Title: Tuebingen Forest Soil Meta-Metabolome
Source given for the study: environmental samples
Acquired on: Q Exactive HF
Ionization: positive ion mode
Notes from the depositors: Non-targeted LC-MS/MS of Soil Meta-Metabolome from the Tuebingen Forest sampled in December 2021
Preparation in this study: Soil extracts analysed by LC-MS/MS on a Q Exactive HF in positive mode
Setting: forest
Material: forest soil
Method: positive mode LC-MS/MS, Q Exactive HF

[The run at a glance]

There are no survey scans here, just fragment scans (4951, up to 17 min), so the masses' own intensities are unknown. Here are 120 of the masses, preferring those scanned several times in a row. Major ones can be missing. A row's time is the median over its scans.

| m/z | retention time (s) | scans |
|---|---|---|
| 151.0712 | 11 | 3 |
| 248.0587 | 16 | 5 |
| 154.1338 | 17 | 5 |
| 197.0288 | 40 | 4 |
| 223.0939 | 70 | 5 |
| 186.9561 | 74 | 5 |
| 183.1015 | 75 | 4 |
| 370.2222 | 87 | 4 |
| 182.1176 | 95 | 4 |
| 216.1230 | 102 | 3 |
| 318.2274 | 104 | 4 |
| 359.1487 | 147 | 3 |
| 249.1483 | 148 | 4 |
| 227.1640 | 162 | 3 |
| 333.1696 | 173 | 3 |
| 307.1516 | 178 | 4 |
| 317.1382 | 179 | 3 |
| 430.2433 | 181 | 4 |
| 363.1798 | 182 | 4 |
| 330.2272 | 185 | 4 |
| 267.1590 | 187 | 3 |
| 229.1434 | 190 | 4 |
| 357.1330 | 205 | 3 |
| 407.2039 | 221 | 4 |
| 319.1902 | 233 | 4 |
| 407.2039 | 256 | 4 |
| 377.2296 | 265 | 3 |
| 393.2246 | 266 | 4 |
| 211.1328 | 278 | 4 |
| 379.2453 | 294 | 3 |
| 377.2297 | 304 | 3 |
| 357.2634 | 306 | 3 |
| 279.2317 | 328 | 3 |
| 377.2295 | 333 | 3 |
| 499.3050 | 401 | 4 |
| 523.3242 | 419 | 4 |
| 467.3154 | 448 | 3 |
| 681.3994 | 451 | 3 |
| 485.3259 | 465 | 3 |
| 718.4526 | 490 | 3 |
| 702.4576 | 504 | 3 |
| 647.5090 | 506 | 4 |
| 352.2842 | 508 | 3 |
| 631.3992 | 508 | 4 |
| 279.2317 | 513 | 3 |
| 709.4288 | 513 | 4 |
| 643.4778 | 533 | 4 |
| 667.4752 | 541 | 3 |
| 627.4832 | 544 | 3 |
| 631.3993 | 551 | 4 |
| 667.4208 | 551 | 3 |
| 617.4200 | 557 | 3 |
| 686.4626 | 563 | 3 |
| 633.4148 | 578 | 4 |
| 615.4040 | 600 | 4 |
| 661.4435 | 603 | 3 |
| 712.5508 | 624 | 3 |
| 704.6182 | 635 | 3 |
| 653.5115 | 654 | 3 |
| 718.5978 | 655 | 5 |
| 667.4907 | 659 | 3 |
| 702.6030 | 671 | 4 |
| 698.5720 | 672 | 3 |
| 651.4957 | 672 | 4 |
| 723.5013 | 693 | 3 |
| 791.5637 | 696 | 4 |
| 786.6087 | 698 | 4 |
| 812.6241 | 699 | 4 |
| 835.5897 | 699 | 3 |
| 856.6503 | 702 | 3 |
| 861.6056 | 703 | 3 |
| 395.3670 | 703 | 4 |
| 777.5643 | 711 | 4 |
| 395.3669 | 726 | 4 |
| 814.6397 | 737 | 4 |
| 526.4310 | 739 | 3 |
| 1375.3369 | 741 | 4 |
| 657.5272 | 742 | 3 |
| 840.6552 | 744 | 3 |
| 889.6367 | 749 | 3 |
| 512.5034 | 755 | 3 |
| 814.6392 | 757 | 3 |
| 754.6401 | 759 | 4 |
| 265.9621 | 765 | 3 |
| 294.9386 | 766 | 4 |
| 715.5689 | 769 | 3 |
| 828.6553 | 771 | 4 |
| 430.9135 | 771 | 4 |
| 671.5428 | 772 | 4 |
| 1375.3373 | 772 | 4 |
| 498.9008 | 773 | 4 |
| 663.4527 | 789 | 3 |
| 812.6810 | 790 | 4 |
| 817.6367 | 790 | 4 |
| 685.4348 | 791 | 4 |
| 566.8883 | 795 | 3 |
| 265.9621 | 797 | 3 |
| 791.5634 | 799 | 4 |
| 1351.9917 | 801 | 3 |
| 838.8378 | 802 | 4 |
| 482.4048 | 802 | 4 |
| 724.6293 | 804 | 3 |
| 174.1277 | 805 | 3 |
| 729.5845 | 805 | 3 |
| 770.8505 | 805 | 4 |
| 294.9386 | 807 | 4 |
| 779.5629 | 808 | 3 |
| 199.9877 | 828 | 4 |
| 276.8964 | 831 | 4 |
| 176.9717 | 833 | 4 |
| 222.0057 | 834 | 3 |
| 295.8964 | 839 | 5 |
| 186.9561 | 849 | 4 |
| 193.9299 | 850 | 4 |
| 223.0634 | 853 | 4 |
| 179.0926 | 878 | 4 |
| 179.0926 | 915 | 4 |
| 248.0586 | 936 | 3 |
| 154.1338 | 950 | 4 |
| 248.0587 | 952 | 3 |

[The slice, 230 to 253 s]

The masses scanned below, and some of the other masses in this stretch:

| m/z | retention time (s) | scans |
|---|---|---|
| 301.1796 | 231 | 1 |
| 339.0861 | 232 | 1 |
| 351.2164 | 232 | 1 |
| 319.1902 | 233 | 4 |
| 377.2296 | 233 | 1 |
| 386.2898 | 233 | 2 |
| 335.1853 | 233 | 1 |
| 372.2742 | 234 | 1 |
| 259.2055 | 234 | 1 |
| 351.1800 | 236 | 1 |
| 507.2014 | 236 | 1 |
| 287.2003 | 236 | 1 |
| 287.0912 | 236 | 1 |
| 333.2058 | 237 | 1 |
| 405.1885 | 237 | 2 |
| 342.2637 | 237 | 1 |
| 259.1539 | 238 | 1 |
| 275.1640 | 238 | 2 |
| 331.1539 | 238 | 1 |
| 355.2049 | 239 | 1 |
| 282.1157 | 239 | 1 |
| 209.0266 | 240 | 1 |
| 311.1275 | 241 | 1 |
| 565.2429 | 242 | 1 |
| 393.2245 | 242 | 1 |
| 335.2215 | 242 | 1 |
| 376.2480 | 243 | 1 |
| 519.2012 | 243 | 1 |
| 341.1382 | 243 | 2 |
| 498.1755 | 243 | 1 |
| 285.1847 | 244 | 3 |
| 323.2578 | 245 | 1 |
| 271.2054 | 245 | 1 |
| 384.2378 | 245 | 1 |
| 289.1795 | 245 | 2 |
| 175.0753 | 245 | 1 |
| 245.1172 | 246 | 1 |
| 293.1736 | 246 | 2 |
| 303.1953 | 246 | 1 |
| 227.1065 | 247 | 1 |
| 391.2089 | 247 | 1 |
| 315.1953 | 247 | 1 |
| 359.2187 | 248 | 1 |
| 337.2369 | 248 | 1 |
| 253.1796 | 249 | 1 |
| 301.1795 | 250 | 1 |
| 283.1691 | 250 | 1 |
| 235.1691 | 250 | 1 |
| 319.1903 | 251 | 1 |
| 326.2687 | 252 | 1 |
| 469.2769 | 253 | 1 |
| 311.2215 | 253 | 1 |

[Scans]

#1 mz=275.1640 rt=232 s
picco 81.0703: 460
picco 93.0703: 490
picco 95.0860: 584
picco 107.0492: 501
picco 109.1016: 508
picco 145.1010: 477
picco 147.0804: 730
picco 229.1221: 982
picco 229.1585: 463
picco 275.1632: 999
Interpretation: The ion is C17H23O3+.
Peaks: m/z 81.0703 C6H9+ loss of C11H14O3; m/z 93.0703 C7H9+ loss of C10H14O3; m/z 95.0860 C7H11+ loss of C10H12O3; m/z 107.0492 C7H7O+ loss of C10H16O2; m/z 109.1016 C8H13+ loss of C9H10O3; m/z 147.0804 C10H11O+ loss of C7H12O2; m/z 229.1221 C15H17O2+ loss of C2H6O; m/z 229.1585 C16H21O+ loss of CH2O2; m/z 275.1632 precursor

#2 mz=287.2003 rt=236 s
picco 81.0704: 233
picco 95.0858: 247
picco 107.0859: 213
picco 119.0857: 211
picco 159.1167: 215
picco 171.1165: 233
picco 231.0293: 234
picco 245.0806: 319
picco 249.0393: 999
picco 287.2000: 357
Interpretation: The ion is C19H27O2+.
Peaks: m/z 81.0704 C6H9+; m/z 95.0858 C7H11+ loss of C12H16O2; m/z 107.0859 C8H11+ loss of C11H16O2; m/z 119.0857 C9H11+ loss of C10H16O2; m/z 287.2000 precursor

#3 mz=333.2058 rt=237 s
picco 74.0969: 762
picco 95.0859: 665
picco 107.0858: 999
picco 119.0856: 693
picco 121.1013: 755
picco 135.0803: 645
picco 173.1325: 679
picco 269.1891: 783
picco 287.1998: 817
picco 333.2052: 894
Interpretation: The ion is C20H29O4+.
Peaks: m/z 95.0859 C7H11+; m/z 107.0858 C8H11+; m/z 119.0856 C9H11+; m/z 135.0803 C9H11O+ loss of C11H18O3; m/z 333.2052 precursor

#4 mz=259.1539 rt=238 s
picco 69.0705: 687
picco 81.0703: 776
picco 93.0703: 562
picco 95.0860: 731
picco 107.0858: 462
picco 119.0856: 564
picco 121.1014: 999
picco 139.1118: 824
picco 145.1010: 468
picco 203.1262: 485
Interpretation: The ion is C13H23O5+.
Peaks: m/z 69.0705 C5H9+ loss of C8H14O5; m/z 81.0703 C6H9+ loss of C7H14O5; m/z 93.0703 C7H9+ loss of C6H14O5; m/z 95.0860 C7H11+ loss of C6H12O5; m/z 107.0858 C8H11+ loss of C5H12O5; m/z 119.0856 C9H11+; m/z 139.1118 C9H15O+ loss of C4H8O4

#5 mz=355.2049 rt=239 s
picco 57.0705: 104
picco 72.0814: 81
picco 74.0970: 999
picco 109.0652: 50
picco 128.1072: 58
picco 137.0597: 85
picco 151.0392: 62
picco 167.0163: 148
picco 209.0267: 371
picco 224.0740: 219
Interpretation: Fragments with one fitting formula: 128.1072 C7H14NO+, 109.0652 C7H9O+.

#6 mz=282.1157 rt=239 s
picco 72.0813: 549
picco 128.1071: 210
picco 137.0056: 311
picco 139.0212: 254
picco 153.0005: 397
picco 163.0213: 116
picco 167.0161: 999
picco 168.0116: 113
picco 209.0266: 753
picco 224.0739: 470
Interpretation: Ion C14H20NO3S+, likely [M+H]+ of C14H19NO3S; structure open.
Peaks: m/z 72.0813 C4H10N+; m/z 128.1071 C7H14NO+ loss of C7H6O2S; m/z 137.0056 C7H5OS+ loss of C7H15NO2; m/z 139.0212 C7H7OS+ loss of C7H13NO2; m/z 153.0005 C7H5O2S+ loss of C7H15NO; m/z 163.0213 C9H7OS+ loss of C5H13NO2; m/z 167.0161 C8H7O2S+ loss of C6H13NO; m/z 168.0116 C7H6NO2S+ loss of C7H14O; m/z 209.0266 C10H9O3S+ loss of C4H11N; m/z 224.0739 C11H14NO2S+ loss of C3H6O

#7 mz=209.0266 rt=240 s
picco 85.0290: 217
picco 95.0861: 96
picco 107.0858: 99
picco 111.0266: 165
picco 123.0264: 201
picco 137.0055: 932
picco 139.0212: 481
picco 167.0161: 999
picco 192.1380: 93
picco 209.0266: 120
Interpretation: Best ion formula, uncertain: C10H9O3S+.
Peaks: m/z 85.0290 C4H5O2+ loss of C6H4OS; m/z 111.0266 C6H7S+ loss of C4H2O3; m/z 123.0264 C7H7S+ loss of C3H2O3; m/z 137.0055 C7H5OS+ loss of C3H4O2; m/z 139.0212 C7H7OS+ loss of C3H2O2; m/z 167.0161 C8H7O2S+ loss of C2H2O; m/z 209.0266 precursor

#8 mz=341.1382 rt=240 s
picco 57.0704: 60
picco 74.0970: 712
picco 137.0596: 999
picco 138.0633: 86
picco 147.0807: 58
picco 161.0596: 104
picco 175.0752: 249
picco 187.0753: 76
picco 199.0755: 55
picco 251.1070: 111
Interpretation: The ion is C20H21O5+.
Peaks: m/z 57.0704 C4H9+; m/z 137.0596 C8H9O2+; m/z 147.0807 C10H11O+ loss of C10H10O4; m/z 161.0596 C10H9O2+ loss of C10H12O3; m/z 175.0752 C11H11O2+ loss of C9H10O3; m/z 187.0753 C12H11O2+ loss of C8H10O3; m/z 199.0755 C13H11O2+ loss of C7H10O3; m/z 251.1070 C17H15O2+ loss of C3H6O3
Candidates, with the chance of each: pinoresinol, COc1cc(C2OCC3C(c4ccc(O)c(OC)c4)OCC23)ccc1O as [M+H-H2O]+ 0.23; COc1cc(C2OCC3C(c4ccc5c(c4)CO5)OCC23)ccc1O as [M+H]+ 0.03; other 0.74

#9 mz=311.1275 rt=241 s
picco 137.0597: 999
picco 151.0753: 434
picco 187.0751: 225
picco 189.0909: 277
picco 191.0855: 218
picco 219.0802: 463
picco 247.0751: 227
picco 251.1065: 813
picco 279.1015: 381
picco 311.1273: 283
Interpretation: Best ion formula, uncertain: C19H19O4+. This spectrum alone may not be enough to confirm it.
Peaks: m/z 137.0597 C8H9O2+ loss of C11H10O2; m/z 151.0753 C9H11O2+ loss of C10H8O2; m/z 187.0751 C12H11O2+ loss of C7H8O2; m/z 189.0909 C12H13O2+ loss of C7H6O2; m/z 191.0855 C15H11+ loss of C4H8O4; m/z 219.0802 C16H11O+ loss of C3H8O3; m/z 247.0751 C17H11O2+; m/z 251.1065 C17H15O2+ loss of C2H4O2; m/z 279.1015 C18H15O3+ loss of CH4O; m/z 311.1273 precursor
Candidates for C19H18O4 [M+H]+, with the chance of each: S,R-Warfarin alcohol, CC(O)CC(c1ccccc1)c1c(O)c2ccccc2oc1=O 0.26; other 0.74

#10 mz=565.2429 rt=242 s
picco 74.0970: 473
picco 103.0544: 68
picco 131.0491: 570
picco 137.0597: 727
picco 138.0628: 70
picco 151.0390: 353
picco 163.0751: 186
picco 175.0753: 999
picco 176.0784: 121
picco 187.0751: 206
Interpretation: Fragments with one fitting formula: 103.0544 C8H7+, 74.0970 C4H12N+.

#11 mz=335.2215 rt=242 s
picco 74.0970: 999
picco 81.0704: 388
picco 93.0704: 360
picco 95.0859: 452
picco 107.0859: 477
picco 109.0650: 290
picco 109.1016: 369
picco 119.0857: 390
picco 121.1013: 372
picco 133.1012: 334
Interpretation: The ion is C20H31O4+.
Peaks: m/z 81.0704 C6H9+; m/z 93.0704 C7H9+; m/z 95.0859 C7H11+; m/z 107.0859 C8H11+; m/z 109.0650 C7H9O+; m/z 109.1016 C8H13+; m/z 119.0857 C9H11+

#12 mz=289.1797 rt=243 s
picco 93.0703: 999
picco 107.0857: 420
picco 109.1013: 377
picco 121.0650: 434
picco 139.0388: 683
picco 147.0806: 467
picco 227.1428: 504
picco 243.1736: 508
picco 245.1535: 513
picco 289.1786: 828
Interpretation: The ion is C18H25O3+.
Peaks: m/z 93.0703 C7H9+ loss of C11H16O3; m/z 107.0857 C8H11+ loss of C10H14O3; m/z 109.1013 C8H13+ loss of C10H12O3; m/z 121.0650 C8H9O+ loss of C10H16O2; m/z 139.0388 C7H7O3+ loss of C11H18; m/z 147.0806 C10H11O+ loss of C8H14O2; m/z 227.1428 C16H19O+ loss of C2H6O2; m/z 245.1535 C16H21O2+ loss of C2H4O; m/z 289.1786 precursor

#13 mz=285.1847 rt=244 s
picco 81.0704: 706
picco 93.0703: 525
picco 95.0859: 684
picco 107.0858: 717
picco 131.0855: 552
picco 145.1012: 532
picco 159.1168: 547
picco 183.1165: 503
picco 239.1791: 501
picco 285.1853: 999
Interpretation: The ion is C19H25O2+.
Peaks: m/z 81.0704 C6H9+; m/z 93.0703 C7H9+ loss of C12H16O2; m/z 95.0859 C7H11+ loss of C12H14O2; m/z 107.0858 C8H11+ loss of C11H14O2; m/z 183.1165 C14H15+ loss of C5H10O2; m/z 239.1791 C18H23+ loss of CH2O2; m/z 285.1853 precursor

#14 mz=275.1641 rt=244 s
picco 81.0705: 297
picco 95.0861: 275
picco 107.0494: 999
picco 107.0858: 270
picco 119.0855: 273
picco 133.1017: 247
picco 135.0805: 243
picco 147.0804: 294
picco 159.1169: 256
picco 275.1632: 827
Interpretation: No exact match. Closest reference: 7-ethenyl-1,4a,7-trimethyl-6-oxo-2,3,4,8,8a,9,10,10a-octahydrophenanthrene-1-carboxylic acid, C=CC1(C)CC2CCC3C(C)(C(=O)O)CCCC3(C)C2=CC1=O ([M+H]+ 317.2111), shifted by -42.0470 (-C3H6). Ion C17H23O3+, neutral C17H22O3. The scaffold is a hypothesis.
Peaks: m/z 81.0705 C6H9+ loss of C11H14O3; m/z 95.0861 C7H11+ loss of C10H12O3; m/z 107.0494 C7H7O+ loss of C10H16O2; m/z 107.0858 C8H11+ loss of C9H12O3; m/z 119.0855 C9H11+ loss of C8H12O3; m/z 135.0805 C9H11O+ loss of C8H12O2; m/z 147.0804 C10H11O+ loss of C7H12O2; m/z 275.1632 precursor

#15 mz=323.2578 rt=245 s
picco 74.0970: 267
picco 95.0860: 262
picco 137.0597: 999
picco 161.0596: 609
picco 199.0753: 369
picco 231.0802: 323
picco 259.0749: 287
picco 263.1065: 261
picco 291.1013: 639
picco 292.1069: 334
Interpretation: Ion C20H35O3+, likely [M+H]+ of C20H34O3; structure open.

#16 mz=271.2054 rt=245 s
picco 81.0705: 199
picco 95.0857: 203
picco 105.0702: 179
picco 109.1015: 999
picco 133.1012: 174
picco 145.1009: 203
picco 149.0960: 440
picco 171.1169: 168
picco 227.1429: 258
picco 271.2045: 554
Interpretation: The ion is C19H27O+.
Peaks: m/z 81.0705 C6H9+ loss of C13H18O; m/z 95.0857 C7H11+ loss of C12H16O; m/z 105.0702 C8H9+ loss of C11H18O; m/z 109.1015 C8H13+ loss of C11H14O; m/z 227.1429 C16H19O+ loss of C3H8; m/z 271.2045 precursor

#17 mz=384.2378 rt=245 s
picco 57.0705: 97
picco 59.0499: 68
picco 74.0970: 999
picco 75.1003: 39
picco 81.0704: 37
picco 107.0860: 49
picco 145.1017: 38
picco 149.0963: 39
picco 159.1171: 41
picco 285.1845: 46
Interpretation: The ion is C20H34NO6+.
Peaks: m/z 57.0705 C4H9+; m/z 59.0499 C3H7O+; m/z 107.0860 C8H11+; m/z 285.1845 C19H25O2+

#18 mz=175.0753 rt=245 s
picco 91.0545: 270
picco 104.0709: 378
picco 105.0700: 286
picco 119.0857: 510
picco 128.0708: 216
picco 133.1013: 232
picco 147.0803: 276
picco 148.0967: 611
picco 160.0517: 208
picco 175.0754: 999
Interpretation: The ion is C11H11O2+.

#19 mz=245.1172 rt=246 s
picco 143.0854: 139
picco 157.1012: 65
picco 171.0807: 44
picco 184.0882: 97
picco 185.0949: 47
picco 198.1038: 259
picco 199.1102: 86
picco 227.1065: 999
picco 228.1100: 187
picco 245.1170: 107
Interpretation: The ion is C15H17O3+.
Peaks: m/z 143.0854 C11H11+ loss of C4H6O3; m/z 171.0807 C12H11O+ loss of C3H6O2; m/z 198.1038 C14H14O+•; m/z 227.1065 C15H15O2+ loss of H2O; m/z 245.1170 precursor

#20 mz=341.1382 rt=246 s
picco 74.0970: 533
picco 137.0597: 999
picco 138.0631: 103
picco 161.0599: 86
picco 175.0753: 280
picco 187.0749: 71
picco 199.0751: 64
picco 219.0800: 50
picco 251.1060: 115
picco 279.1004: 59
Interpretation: The ion is C20H21O5+.
Peaks: m/z 137.0597 C8H9O2+; m/z 161.0599 C10H9O2+ loss of C10H12O3; m/z 175.0753 C11H11O2+ loss of C9H10O3; m/z 187.0749 C12H11O2+ loss of C8H10O3; m/z 199.0751 C13H11O2+ loss of C7H10O3; m/z 219.0800 C16H11O+ loss of C4H10O4
Candidates, with the chance of each: pinoresinol, COc1cc(C2OCC3C(c4ccc(O)c(OC)c4)OCC23)ccc1O as [M+H-H2O]+ 0.23; COc1cc(C2OCC3C(c4ccc5c(c4)CO5)OCC23)ccc1O as [M+H]+ 0.03; other 0.74

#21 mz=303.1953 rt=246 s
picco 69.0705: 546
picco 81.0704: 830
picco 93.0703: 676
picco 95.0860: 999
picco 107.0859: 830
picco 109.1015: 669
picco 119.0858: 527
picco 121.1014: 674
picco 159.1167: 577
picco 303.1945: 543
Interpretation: The ion is C19H27O3+.
Peaks: m/z 69.0705 C5H9+; m/z 81.0704 C6H9+; m/z 93.0703 C7H9+; m/z 95.0860 C7H11+; m/z 107.0859 C8H11+ loss of C11H16O3; m/z 109.1015 C8H13+ loss of C11H14O3; m/z 119.0858 C9H11+ loss of C10H16O3; m/z 303.1945 precursor

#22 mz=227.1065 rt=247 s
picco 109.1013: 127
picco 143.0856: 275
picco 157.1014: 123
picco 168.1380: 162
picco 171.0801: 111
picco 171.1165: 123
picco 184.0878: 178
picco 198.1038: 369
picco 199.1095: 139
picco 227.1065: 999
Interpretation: The ion is C15H15O2+.
Peaks: m/z 143.0856 C11H11+ loss of C4H4O2; m/z 171.0801 C12H11O+ loss of C3H4O; m/z 184.0878 C13H12O+•; m/z 198.1038 C14H14O+•; m/z 227.1065 precursor

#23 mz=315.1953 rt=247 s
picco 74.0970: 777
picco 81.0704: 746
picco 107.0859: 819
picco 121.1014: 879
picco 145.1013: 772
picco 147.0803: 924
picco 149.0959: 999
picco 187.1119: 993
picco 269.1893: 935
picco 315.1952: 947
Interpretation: The ion is C20H27O3+. Likely class: Prenol lipids.
Peaks: m/z 81.0704 C6H9+; m/z 107.0859 C8H11+; m/z 147.0803 C10H11O+ loss of C10H16O2; m/z 187.1119 C13H15O+ loss of C7H12O2; m/z 269.1893 C19H25O+ loss of CH2O2; m/z 315.1952 precursor

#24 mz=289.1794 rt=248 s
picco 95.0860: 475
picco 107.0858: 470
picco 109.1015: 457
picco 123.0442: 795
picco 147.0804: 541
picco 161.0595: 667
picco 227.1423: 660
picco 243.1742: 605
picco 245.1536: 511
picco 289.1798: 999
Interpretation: The ion is C18H25O3+.
Peaks: m/z 95.0860 C7H11+ loss of C11H14O3; m/z 107.0858 C8H11+ loss of C10H14O3; m/z 109.1015 C8H13+ loss of C10H12O3; m/z 123.0442 C7H7O2+ loss of C11H18O; m/z 147.0804 C10H11O+ loss of C8H14O2; m/z 161.0595 C10H9O2+ loss of C8H16O; m/z 243.1742 C17H23O+ loss of CH2O2; m/z 245.1536 C16H21O2+ loss of C2H4O; m/z 289.1798 precursor

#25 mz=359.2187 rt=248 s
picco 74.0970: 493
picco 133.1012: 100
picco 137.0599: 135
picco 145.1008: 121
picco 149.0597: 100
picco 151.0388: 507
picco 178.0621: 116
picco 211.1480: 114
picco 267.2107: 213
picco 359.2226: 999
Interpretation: Fragments with one fitting formula: 151.0388 C8H7O3+, 137.0599 C8H9O2+, 74.0970 C4H12N+.

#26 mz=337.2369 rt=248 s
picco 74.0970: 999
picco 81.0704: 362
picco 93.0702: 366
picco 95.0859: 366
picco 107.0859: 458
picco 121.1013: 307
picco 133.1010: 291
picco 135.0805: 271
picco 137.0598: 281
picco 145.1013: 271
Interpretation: Ion C20H33O4+, likely [M+H]+ of C20H32O4; structure open.
Peaks: m/z 81.0704 C6H9+; m/z 93.0702 C7H9+; m/z 95.0859 C7H11+; m/z 107.0859 C8H11+; m/z 135.0805 C9H11O+; m/z 137.0598 C8H9O2+

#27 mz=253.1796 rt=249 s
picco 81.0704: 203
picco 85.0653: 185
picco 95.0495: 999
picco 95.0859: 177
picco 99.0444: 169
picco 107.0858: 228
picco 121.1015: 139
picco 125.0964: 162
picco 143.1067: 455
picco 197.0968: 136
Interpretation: Ion C15H25O3+, likely [M+H]+ of C15H24O3; structure open.
Peaks: m/z 81.0704 C6H9+ loss of C9H16O3; m/z 85.0653 C5H9O+ loss of C10H16O2; m/z 95.0495 C6H7O+ loss of C9H18O2; m/z 95.0859 C7H11+ loss of C8H14O3; m/z 99.0444 C5H7O2+ loss of C10H18O; m/z 107.0858 C8H11+ loss of C7H14O3; m/z 125.0964 C8H13O+ loss of C7H12O2; m/z 143.1067 C8H15O2+ loss of C7H10O

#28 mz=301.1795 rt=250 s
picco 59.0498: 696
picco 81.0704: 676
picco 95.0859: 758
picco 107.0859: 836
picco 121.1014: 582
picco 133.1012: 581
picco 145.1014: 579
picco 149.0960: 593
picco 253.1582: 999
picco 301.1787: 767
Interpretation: The ion is C19H25O3+.
Peaks: m/z 59.0498 C3H7O+; m/z 81.0704 C6H9+; m/z 95.0859 C7H11+; m/z 107.0859 C8H11+ loss of C11H14O3; m/z 253.1582 C18H21O+ loss of CH4O2; m/z 301.1787 precursor

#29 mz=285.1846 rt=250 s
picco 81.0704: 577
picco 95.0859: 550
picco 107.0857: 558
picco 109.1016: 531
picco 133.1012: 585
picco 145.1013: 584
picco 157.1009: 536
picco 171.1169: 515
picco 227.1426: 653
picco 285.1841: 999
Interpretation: The ion is C19H25O2+.
Peaks: m/z 81.0704 C6H9+; m/z 95.0859 C7H11+ loss of C12H14O2; m/z 107.0857 C8H11+ loss of C11H14O2; m/z 109.1016 C8H13+ loss of C11H12O2; m/z 227.1426 C16H19O+ loss of C3H6O; m/z 285.1841 precursor

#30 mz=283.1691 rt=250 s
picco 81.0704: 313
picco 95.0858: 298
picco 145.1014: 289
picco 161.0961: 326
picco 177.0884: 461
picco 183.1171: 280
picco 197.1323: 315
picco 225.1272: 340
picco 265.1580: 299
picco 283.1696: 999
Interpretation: The ion is C19H23O2+.
Peaks: m/z 81.0704 C6H9+; m/z 95.0858 C7H11+ loss of C12H12O2; m/z 161.0961 C11H13O+ loss of C8H10O; m/z 183.1171 C14H15+ loss of C5H8O2; m/z 197.1323 C15H17+ loss of C4H6O2; m/z 225.1272 C16H17O+ loss of C3H6O; m/z 283.1696 precursor
Candidates for C19H24O3 [M+H-H2O]+, with the chance of each: adrenosterone, CC12CC(=O)C3C(CCC4=CC(=O)CCC43C)C1CCC2=O 0.43; other 0.57

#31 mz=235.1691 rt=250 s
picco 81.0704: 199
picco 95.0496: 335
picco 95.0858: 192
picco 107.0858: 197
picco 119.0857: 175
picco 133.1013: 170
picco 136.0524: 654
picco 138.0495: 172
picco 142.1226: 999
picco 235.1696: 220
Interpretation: Elutes with scan 27, and the two masses fit one molecule, C15H24O3, as [M+H]+ there and [M+H-H2O]+ here. The ion is then C15H23O2+.
Peaks: m/z 81.0704 C6H9+ loss of C9H14O2; m/z 95.0496 C6H7O+ loss of C9H16O; m/z 95.0858 C7H11+ loss of C8H12O2; m/z 107.0858 C8H11+ loss of C7H12O2; m/z 119.0857 C9H11+ loss of C6H12O2; m/z 136.0524 C8H8O2+•; m/z 235.1696 precursor

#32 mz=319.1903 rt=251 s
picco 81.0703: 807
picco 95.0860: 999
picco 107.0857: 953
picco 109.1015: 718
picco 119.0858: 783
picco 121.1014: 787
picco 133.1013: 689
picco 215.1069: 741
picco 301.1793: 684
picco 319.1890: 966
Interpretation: The ion is C19H27O4+.
Peaks: m/z 81.0703 C6H9+; m/z 95.0860 C7H11+; m/z 107.0857 C8H11+; m/z 109.1015 C8H13+; m/z 119.0858 C9H11+; m/z 215.1069 C14H15O2+ loss of C5H12O2; m/z 301.1793 C19H25O3+ loss of H2O; m/z 319.1890 precursor

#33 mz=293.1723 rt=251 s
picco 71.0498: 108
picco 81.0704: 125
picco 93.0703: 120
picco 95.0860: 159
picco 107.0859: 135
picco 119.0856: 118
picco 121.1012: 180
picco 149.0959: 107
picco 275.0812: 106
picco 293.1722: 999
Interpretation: Best ion formula, uncertain: C15H26NaO4+. This spectrum alone may not be enough to confirm it.
Peaks: m/z 71.0498 C4H7O+; m/z 81.0704 C6H9+; m/z 93.0703 C7H9+; m/z 95.0860 C7H11+ loss of C8H15NaO4; m/z 107.0859 C8H11+ loss of C7H15NaO4; m/z 119.0856 C9H11+; m/z 293.1722 precursor

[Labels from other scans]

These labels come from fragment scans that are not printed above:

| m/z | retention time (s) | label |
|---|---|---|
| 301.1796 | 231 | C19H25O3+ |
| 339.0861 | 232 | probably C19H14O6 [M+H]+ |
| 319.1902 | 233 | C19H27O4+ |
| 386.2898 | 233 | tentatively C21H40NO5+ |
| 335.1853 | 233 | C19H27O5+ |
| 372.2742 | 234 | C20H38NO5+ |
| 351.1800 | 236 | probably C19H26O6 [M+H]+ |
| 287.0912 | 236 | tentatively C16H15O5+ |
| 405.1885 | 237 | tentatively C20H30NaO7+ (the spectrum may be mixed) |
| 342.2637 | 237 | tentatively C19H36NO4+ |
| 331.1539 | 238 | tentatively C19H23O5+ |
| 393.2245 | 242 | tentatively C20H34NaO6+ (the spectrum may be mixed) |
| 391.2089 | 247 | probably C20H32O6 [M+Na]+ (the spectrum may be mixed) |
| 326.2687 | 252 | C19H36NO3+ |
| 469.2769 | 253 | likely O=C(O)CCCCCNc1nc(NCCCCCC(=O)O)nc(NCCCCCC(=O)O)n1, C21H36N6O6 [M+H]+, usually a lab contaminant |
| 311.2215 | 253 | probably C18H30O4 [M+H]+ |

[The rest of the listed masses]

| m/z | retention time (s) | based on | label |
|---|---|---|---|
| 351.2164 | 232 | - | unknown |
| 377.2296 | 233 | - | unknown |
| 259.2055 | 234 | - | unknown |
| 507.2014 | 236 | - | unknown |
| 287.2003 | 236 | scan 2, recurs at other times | C19H27O2+ (perhaps background, or a peak's tail) |
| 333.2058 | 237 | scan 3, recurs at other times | C20H29O4+ (perhaps background, or a peak's tail) |
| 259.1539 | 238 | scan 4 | C13H23O5+ |
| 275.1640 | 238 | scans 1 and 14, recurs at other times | probably C17H22O3 [M+H]+ (perhaps background, or a peak's tail) |
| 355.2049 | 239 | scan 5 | unknown |
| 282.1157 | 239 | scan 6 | probably C14H19NO3S [M+H]+ |
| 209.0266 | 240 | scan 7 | tentatively C10H9O3S+ |
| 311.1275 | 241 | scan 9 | tentatively C19H19O4+ |
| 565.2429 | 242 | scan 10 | unknown |
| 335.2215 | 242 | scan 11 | C20H31O4+ |
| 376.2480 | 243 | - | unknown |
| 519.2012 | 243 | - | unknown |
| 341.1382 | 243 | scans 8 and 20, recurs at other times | C20H21O5+ (perhaps background, or a peak's tail) |
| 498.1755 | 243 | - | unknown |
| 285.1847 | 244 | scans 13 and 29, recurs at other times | C19H25O2+ (perhaps background, or a peak's tail) |
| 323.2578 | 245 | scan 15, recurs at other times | probably C20H34O3 [M+H]+ (perhaps background, or a peak's tail) |
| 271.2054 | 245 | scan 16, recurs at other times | C19H27O+ (perhaps background, or a peak's tail) |
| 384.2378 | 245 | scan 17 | C20H34NO6+ |
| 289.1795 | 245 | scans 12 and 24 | C18H25O3+ |
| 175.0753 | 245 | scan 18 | probably C11H11O2+ |
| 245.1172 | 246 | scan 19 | C15H17O3+ |
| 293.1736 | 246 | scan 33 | tentatively C15H26NaO4+ |
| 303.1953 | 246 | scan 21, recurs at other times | C19H27O3+ (perhaps background, or a peak's tail) |
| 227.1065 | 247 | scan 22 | C15H15O2+ |
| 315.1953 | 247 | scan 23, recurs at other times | C20H27O3+ (perhaps background, or a peak's tail) |
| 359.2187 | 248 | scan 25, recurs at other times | unknown (perhaps background, or a peak's tail) |
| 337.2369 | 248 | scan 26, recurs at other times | probably C20H32O4 [M+H]+ (perhaps background, or a peak's tail) |
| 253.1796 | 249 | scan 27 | probably C15H24O3 [M+H]+ |
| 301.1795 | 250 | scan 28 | C19H25O3+ |
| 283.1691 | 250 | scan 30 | C19H23O2+ |
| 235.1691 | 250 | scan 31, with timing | probably [M+H-H2O]+ of the molecule that gives 253.1796 (C15H24O3) |
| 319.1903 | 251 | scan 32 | C19H27O4+ |

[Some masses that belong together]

- At 249 s, 2 masses probably come from one molecule, C15H24O3: 253.1796 [M+H]+ and 235.1691 [M+H-H2O]+.